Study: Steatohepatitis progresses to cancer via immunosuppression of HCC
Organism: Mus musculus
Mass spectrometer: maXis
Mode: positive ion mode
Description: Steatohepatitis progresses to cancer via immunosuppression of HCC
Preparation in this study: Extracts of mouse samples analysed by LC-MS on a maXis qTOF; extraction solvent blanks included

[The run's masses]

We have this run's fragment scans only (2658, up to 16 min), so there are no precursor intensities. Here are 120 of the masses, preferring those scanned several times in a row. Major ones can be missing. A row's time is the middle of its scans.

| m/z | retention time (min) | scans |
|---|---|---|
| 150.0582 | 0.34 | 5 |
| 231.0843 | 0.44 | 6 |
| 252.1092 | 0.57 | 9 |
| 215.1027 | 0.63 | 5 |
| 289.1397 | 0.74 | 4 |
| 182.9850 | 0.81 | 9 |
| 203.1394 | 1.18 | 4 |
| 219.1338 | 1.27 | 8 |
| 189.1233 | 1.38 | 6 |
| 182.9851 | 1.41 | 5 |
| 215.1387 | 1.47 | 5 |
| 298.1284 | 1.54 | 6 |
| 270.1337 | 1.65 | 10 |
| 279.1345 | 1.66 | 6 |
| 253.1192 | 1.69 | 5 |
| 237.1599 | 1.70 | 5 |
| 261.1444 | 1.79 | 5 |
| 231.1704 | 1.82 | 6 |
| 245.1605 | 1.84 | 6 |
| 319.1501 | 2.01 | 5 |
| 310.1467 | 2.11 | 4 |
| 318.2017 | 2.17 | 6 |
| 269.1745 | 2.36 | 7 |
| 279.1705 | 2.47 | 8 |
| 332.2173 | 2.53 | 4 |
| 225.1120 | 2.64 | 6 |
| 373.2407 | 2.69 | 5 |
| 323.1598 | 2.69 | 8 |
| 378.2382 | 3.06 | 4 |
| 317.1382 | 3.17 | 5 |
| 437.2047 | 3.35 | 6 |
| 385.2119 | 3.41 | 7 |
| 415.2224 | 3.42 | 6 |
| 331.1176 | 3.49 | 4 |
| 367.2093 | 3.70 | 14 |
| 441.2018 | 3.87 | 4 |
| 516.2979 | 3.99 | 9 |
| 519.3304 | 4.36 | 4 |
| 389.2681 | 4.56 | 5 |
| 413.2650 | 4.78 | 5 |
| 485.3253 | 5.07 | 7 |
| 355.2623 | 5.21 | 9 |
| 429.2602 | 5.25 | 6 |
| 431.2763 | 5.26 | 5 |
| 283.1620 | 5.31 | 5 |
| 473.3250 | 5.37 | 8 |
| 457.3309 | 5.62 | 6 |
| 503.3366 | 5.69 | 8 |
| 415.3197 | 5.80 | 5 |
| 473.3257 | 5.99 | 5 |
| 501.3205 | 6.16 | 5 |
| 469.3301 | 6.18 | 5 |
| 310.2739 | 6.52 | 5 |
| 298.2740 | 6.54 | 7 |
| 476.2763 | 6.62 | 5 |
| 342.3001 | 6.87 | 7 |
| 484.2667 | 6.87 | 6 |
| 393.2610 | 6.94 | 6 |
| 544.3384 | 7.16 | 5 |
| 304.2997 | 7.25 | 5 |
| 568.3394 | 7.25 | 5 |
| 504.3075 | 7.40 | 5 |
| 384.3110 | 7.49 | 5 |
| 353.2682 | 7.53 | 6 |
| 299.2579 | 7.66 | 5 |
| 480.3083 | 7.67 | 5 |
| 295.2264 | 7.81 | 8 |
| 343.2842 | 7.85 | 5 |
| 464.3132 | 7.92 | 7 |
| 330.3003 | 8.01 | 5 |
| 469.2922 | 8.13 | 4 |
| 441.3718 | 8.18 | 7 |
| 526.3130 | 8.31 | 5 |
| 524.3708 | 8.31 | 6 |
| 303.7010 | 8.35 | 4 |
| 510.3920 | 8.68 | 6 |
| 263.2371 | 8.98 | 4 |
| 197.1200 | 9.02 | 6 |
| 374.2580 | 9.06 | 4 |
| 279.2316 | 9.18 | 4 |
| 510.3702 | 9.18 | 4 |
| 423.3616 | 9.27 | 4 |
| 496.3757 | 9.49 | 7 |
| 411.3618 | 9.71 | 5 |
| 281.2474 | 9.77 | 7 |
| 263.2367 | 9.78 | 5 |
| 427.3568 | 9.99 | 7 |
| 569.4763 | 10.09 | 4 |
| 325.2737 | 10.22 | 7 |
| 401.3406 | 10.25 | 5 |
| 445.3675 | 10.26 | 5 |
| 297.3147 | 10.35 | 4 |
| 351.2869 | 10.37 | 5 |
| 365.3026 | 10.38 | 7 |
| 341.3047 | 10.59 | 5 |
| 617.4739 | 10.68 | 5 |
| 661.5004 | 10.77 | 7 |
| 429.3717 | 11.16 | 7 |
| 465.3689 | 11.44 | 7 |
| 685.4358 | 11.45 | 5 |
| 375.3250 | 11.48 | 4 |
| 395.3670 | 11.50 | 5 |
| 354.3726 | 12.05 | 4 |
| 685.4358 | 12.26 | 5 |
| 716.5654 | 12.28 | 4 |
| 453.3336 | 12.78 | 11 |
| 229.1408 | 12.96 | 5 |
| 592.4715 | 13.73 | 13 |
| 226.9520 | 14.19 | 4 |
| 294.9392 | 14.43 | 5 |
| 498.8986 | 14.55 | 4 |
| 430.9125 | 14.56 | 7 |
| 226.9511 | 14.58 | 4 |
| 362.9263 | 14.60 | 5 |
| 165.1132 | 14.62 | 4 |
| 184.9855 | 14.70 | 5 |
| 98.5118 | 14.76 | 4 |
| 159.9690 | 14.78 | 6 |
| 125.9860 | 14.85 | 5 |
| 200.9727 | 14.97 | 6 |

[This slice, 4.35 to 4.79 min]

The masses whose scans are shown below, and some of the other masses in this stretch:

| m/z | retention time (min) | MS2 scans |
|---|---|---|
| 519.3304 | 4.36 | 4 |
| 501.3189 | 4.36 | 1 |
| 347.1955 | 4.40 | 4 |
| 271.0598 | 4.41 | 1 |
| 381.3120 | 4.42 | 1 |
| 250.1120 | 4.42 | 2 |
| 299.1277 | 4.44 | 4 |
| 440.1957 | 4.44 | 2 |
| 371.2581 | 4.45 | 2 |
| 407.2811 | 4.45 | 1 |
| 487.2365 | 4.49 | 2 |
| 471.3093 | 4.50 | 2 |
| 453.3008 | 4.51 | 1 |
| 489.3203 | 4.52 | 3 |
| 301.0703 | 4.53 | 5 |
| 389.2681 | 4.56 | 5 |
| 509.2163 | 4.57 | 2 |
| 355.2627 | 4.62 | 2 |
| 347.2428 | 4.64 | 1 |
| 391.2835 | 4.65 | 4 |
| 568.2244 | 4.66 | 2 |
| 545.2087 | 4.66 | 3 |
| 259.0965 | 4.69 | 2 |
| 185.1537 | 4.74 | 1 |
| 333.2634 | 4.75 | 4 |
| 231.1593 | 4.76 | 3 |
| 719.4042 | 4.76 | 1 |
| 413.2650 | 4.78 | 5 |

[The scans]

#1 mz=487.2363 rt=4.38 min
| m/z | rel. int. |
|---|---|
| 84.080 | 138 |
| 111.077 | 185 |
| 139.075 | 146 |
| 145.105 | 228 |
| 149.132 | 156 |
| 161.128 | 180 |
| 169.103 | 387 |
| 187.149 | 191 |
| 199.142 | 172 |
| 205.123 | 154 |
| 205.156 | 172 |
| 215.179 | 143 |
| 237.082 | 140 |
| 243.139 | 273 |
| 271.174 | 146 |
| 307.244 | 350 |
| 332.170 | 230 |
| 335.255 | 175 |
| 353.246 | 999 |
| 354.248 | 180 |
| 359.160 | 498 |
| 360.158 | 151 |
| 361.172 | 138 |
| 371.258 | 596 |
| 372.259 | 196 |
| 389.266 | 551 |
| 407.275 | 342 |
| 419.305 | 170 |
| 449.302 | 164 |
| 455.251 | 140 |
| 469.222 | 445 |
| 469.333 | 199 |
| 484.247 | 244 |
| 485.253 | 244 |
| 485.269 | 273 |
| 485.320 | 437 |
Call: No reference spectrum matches. No formula scored well. Low-mass fragments fit 149.132 C11H17+, 84.080 C5H10N+.

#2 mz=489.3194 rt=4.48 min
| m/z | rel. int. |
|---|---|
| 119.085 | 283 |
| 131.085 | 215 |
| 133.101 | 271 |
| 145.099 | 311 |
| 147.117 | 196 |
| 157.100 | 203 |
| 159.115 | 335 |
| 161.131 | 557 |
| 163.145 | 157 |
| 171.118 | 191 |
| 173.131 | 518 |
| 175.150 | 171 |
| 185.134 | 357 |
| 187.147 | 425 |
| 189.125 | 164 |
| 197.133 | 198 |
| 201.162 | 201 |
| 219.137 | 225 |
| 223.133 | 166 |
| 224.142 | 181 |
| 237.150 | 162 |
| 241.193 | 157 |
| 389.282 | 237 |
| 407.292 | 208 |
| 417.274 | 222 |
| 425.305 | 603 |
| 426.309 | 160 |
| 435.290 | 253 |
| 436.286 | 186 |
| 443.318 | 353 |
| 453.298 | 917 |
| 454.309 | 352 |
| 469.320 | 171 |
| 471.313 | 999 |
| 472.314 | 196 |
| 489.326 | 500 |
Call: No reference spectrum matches. No formula scored well. Neutral losses: 2 H2O to 453.298, CH2O2 + H2O to 425.305. Low-mass fragments fit 171.118 C13H15+, 147.117 C11H15+, 133.101 C10H13+, 119.085 C9H11+.

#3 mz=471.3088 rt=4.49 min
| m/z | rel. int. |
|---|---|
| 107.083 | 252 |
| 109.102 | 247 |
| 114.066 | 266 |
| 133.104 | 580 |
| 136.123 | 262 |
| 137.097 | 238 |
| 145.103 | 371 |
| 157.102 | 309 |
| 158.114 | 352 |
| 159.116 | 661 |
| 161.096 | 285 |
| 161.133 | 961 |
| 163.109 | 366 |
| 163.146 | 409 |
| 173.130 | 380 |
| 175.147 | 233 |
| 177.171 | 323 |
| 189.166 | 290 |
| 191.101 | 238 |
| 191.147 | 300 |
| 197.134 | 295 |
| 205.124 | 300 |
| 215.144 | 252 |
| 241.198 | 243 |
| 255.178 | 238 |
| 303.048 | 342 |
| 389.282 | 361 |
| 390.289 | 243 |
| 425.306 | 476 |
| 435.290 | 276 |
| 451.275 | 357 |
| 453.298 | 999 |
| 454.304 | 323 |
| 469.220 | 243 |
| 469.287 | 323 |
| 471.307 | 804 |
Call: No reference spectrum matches. No formula scored well. Neutral losses: H2O to 453.298. Low-mass fragments fit 161.133 C12H17+, 114.066 C4H8N3O+.

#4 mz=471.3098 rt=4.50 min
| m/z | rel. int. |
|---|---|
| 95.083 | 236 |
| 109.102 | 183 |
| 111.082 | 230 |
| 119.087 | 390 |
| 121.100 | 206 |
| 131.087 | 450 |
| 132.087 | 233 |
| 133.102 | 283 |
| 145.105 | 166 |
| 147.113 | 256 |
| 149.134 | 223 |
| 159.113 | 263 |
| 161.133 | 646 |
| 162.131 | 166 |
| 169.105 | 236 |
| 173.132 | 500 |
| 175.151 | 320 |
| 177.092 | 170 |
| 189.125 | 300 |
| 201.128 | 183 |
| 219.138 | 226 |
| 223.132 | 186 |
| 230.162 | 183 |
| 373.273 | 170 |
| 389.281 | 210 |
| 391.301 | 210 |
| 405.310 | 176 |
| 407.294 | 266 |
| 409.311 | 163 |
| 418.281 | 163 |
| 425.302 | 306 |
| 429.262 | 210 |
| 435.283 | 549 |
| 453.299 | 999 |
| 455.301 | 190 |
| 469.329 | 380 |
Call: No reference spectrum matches. No formula scored well. Neutral losses: H2O to 453.299, C3H6 to 429.262, CH2O2 + H2O to 407.294. Low-mass fragments fit 173.132 C13H17+, 161.133 C12H17+, 159.113 C7H15N2O2+, 147.113 C6H15N2O2+.

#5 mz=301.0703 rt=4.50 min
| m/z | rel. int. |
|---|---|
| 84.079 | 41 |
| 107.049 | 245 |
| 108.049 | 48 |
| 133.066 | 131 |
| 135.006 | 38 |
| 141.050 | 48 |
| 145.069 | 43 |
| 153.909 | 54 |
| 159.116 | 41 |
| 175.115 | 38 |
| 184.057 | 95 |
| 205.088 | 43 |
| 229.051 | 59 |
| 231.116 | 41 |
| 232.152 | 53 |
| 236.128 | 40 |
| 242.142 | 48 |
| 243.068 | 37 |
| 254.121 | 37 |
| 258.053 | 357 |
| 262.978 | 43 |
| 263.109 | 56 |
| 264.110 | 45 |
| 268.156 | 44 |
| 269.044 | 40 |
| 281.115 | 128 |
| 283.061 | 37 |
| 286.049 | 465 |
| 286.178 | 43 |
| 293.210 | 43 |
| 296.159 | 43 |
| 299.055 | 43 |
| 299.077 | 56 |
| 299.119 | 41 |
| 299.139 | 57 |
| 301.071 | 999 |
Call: The ion is C16H13O6+.

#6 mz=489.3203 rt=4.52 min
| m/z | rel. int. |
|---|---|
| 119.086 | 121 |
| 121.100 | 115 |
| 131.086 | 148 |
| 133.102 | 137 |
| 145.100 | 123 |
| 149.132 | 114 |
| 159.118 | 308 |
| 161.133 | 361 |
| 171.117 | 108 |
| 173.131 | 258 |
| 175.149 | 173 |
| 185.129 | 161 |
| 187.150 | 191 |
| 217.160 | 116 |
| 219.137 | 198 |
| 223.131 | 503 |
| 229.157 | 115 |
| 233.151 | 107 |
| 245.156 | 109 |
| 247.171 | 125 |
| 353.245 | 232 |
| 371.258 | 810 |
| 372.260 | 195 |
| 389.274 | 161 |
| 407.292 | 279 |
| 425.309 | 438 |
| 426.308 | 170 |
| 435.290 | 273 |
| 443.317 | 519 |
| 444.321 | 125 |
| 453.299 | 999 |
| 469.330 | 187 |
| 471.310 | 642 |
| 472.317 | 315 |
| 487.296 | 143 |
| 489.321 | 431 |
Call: The ion is C29H45O6+. This scan alone may not settle the call. (p = 0.98).
Peaks: m/z 489.321 C29H45O6+ (precursor); m/z 472.317 C29H44O5+•; m/z 471.310 C29H43O5+; m/z 453.299 C29H41O4+; m/z 443.317 C28H43O4+; m/z 435.290 C29H39O3+; m/z 371.258 C24H35O3+; m/z 219.137 C14H19O2+; m/z 175.149 C13H19+; m/z 171.117 C13H15+; m/z 161.133 C12H17+; m/z 159.118 C12H15+; m/z 149.132 C11H17+; m/z 133.102 C10H13+; m/z 131.086 C10H11+; m/z 119.086 C9H11+
Structure candidates for C29H44O6 [M+H]+, most likely first: CC1(C)CCC2(C(=O)O)CCC3=C(CCC4C3(C)CCC3C4(C)CC(O)C(O)C3(C)C(=O)O)C2C1 (0.11); something else (0.89)

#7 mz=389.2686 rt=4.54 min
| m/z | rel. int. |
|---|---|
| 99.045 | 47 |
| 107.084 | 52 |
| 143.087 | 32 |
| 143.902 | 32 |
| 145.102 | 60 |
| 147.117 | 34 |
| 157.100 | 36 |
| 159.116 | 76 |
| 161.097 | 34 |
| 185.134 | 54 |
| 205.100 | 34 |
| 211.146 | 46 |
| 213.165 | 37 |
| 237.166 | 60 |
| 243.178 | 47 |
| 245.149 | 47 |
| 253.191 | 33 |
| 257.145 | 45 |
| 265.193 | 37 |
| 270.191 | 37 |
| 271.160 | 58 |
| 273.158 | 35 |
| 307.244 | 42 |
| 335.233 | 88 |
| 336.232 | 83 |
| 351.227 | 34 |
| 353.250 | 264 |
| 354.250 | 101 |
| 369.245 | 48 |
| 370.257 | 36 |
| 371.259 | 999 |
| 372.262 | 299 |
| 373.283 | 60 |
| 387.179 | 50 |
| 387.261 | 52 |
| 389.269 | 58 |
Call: The ion is C24H37O4+. This scan alone may not settle the call. (p = 0.98).
Peaks: m/z 389.269 C24H37O4+ (precursor); m/z 371.259 C24H35O3+; m/z 145.102 C11H13+
Structure candidates for C24H36O4 [M+H]+, most likely first: 3,12-Diketocholanic acid, CC(CCC(=O)O)C1CCC2C3CCC4CC(=O)CCC4(C)C3CC(=O)C12C (0.22); 3beta-Hydroxy-11-oxo-5beta-chol-8-en-24-oic Acid, CC(CCC(=O)O)C1CCC2C3=C(C(=O)CC21C)C1(C)CCC(O)CC1CC3 (0.09); 3alpha-Hydroxy-15-oxo-5beta-chol-8-en-24-oic Acid, CC(CCC(=O)O)C1CC(=O)C2C3=C(CCC21C)C1(C)CCC(O)CC1CC3 (0.06); something else (0.63)

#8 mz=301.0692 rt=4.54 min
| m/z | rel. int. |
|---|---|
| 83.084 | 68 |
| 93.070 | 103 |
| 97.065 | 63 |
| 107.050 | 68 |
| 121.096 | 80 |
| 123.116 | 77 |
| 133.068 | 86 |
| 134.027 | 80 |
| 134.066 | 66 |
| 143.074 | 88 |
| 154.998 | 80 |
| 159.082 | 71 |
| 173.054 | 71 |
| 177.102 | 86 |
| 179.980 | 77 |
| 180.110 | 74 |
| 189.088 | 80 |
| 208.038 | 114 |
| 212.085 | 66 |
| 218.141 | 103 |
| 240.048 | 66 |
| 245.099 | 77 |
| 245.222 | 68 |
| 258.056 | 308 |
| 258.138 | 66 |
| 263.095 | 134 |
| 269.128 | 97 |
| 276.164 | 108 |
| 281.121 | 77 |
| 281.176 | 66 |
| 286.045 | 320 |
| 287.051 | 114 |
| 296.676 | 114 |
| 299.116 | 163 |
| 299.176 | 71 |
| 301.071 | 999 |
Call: The ion is C16H13O6+. This scan alone may not settle the call.

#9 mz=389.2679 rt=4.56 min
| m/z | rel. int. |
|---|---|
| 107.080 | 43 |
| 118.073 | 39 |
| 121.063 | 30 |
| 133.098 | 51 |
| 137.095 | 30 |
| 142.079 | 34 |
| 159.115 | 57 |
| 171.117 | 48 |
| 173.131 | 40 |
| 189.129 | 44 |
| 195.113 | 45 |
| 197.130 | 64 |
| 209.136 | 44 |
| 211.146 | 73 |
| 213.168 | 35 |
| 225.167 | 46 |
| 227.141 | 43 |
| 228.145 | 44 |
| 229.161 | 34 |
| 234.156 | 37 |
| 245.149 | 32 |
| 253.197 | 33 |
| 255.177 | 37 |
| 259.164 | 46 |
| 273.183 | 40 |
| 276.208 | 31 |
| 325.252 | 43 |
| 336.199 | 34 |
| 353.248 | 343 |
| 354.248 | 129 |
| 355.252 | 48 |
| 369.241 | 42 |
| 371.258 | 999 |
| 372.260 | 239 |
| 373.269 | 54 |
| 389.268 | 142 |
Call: The ion is C24H37O4+. This scan alone may not settle the call. (p = 0.97).
Peaks: m/z 389.268 C24H37O4+ (precursor); m/z 371.258 C24H35O3+; m/z 353.248 C24H33O2+; m/z 325.252 C23H33O+; m/z 171.117 C13H15+
Structure candidates for C24H36O4 [M+H]+, most likely first: 3,12-Diketocholanic acid, CC(CCC(=O)O)C1CCC2C3CCC4CC(=O)CCC4(C)C3CC(=O)C12C (0.10); 3beta-Hydroxy-7-oxochol-5-en-24-oic Acid, CC(CCC(=O)O)C1CCC2C3C(=O)C=C4CC(O)CCC4(C)C3CCC12C (0.04); something else (0.86)

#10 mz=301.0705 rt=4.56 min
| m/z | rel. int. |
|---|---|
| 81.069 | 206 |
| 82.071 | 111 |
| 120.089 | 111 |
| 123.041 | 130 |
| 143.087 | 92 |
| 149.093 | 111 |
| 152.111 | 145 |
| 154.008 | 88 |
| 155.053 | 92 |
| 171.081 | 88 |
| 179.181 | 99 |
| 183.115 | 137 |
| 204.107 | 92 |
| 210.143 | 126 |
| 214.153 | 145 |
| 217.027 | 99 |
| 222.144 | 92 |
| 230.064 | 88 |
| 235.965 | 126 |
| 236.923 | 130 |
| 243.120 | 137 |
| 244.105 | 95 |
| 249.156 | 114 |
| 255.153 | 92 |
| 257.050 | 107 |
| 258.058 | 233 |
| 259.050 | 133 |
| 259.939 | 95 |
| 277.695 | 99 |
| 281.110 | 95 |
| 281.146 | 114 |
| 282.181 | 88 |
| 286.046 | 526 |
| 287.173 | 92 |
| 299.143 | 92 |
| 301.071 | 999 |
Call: The ion is C16H13O6+. Some main peaks are unassigned, so the spectrum may be mixed.

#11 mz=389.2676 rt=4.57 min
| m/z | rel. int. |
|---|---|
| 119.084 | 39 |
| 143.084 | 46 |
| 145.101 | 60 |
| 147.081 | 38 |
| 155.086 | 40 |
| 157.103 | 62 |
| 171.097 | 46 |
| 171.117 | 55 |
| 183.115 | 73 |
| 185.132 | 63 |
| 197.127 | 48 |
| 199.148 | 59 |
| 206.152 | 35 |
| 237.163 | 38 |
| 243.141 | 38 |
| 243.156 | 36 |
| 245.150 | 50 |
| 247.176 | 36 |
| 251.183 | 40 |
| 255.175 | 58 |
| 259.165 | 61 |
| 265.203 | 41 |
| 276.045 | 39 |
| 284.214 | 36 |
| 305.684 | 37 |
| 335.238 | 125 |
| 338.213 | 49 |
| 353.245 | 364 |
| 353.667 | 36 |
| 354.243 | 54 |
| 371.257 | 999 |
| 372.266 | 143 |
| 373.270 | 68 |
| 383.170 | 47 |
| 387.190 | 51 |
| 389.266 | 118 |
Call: The ion is C24H37O4+.

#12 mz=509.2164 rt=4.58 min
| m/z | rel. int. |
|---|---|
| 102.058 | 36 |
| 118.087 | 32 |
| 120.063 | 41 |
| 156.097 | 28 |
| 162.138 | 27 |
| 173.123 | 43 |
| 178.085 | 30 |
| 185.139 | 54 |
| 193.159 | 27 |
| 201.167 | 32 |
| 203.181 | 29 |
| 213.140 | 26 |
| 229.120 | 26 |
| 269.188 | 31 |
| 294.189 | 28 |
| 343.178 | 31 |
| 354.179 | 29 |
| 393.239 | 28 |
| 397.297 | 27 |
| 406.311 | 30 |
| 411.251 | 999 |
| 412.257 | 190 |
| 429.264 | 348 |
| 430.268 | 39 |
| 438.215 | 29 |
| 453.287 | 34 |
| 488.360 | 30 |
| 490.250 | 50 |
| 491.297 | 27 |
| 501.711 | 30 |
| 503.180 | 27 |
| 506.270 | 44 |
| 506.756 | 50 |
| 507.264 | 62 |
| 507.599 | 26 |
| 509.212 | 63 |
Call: C24H38NaO8S+; most likely C24H38O8S as [M+Na]+. No structure assigned. This scan alone may not settle the call. (p = 0.74).
Peaks: m/z 509.212 C24H38NaO8S+ (precursor); m/z 412.257 C24H37NaO4+•; m/z 411.251 C24H36NaO4+

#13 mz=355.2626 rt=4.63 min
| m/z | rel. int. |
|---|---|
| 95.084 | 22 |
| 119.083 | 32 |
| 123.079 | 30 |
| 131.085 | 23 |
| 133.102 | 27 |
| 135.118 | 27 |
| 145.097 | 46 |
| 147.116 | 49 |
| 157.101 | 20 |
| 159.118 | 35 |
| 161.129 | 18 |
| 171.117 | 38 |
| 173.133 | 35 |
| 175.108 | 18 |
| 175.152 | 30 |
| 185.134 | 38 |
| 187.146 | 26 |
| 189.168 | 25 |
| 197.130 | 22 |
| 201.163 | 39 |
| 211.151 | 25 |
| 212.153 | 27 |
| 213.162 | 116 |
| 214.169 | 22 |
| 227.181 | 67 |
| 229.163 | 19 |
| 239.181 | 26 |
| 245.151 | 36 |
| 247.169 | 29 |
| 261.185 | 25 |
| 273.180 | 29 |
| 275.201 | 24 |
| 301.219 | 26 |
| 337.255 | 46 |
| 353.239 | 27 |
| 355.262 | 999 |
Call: The ion is C24H35O2+.

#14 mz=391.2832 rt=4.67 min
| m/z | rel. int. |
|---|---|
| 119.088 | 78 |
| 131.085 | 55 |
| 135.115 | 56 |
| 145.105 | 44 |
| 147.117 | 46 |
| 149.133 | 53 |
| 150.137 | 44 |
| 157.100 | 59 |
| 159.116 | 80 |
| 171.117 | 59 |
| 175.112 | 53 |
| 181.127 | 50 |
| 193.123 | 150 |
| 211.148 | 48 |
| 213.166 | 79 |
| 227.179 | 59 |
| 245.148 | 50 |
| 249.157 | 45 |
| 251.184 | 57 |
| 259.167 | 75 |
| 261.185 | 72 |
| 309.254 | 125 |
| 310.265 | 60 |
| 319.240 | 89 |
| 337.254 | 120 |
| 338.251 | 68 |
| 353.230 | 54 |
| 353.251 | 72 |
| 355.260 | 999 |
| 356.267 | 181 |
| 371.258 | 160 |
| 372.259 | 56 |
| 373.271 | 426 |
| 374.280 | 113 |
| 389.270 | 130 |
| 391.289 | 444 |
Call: The ion is C24H39O4+. This scan alone may not settle the call.

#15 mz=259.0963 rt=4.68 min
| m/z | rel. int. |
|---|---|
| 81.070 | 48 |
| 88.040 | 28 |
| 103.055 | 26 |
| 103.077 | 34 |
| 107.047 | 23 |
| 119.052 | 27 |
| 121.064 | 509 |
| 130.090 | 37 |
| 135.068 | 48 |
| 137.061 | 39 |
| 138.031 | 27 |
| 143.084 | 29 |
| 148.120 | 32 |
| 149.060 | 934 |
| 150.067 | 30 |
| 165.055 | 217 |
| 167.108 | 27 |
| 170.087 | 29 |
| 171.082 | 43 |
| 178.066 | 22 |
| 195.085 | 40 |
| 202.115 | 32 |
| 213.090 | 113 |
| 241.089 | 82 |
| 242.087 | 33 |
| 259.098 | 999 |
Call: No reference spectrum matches. Formula candidates: C15H15O4+ 0.95. Top candidate: [M+H]+ of C15H14O4. Assuming C15H15O4+: fragments: 213.090 C14H13O2+, 165.055 C9H9O3+, 149.060 C9H9O2+, 137.061 C8H9O2+, 121.064 C8H9O+, 81.070 C6H9+. Neutral losses: CH2O2 to 213.090.

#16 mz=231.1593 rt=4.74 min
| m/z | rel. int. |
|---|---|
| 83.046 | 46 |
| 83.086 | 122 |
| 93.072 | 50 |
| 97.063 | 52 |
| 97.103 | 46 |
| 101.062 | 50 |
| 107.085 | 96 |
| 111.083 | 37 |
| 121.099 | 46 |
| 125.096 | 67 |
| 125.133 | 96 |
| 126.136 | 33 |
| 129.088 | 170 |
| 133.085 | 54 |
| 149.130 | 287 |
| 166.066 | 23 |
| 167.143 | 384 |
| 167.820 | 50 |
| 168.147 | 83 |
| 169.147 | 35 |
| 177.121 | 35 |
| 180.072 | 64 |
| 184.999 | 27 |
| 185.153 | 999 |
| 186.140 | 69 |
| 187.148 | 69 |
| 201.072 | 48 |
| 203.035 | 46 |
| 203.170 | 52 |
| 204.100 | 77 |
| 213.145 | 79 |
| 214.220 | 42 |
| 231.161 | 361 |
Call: C12H23O4+; most likely C12H22O4 as [M+H]+. No structure assigned. (p = 0.81). Class: Fatty Acyls.
Peaks: m/z 231.161 C12H23O4+ (precursor); m/z 185.153 C11H21O2+; m/z 167.143 C11H19O+; m/z 133.085 C6H13O3+; m/z 125.133 C9H17+; m/z 125.096 C8H13O+; m/z 107.085 C8H11+; m/z 83.086 C6H11+

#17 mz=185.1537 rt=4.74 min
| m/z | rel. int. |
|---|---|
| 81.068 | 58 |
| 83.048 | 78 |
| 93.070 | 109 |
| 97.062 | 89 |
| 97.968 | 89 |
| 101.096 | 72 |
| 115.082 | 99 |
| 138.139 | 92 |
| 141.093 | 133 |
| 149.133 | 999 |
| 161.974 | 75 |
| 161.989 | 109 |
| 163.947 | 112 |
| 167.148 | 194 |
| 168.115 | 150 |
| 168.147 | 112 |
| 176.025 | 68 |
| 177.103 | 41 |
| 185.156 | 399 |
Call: Tentatively gamma-Undecalactone, CCCCCCCC1CCC(=O)O1 or a related isomer (C11H20O2, [M+H]+). (p = 0.64). Class: Lactones.
Peaks: m/z 149.133 C11H17+; m/z 101.096 C6H13O+; m/z 93.070 C7H9+; m/z 83.048 C5H7O+

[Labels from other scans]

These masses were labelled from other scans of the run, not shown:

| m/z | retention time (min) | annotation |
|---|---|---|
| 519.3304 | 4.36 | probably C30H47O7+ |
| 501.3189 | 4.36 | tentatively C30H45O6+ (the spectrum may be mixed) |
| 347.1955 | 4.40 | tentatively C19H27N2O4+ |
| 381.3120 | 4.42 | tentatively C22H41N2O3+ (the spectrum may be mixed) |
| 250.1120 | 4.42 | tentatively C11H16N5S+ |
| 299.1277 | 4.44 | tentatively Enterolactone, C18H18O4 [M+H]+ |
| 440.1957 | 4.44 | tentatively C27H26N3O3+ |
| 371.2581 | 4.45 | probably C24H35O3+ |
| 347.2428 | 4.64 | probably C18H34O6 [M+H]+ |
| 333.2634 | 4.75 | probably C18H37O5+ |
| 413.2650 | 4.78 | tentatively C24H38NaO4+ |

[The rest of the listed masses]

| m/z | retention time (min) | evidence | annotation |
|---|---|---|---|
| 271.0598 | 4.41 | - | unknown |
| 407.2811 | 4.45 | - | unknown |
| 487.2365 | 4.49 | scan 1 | unknown |
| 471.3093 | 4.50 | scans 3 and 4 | unknown |
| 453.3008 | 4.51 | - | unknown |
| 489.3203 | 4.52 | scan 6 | probably C29H45O6+ |
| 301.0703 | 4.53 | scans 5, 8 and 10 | probably C16H13O6+ |
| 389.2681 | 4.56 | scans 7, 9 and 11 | probably C24H37O4+ |
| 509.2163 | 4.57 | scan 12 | probably C24H38O8S [M+Na]+ |
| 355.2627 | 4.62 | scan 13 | probably C24H35O2+ |
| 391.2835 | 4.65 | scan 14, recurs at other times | probably C24H39O4+ (perhaps background, or a peak's tail) |
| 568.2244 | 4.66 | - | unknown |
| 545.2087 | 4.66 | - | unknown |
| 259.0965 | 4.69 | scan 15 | unknown |
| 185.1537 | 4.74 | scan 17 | tentatively gamma-Undecalactone or an isomer, C11H20O2 [M+H]+ |
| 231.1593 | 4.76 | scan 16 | probably C12H22O4 [M+H]+ |
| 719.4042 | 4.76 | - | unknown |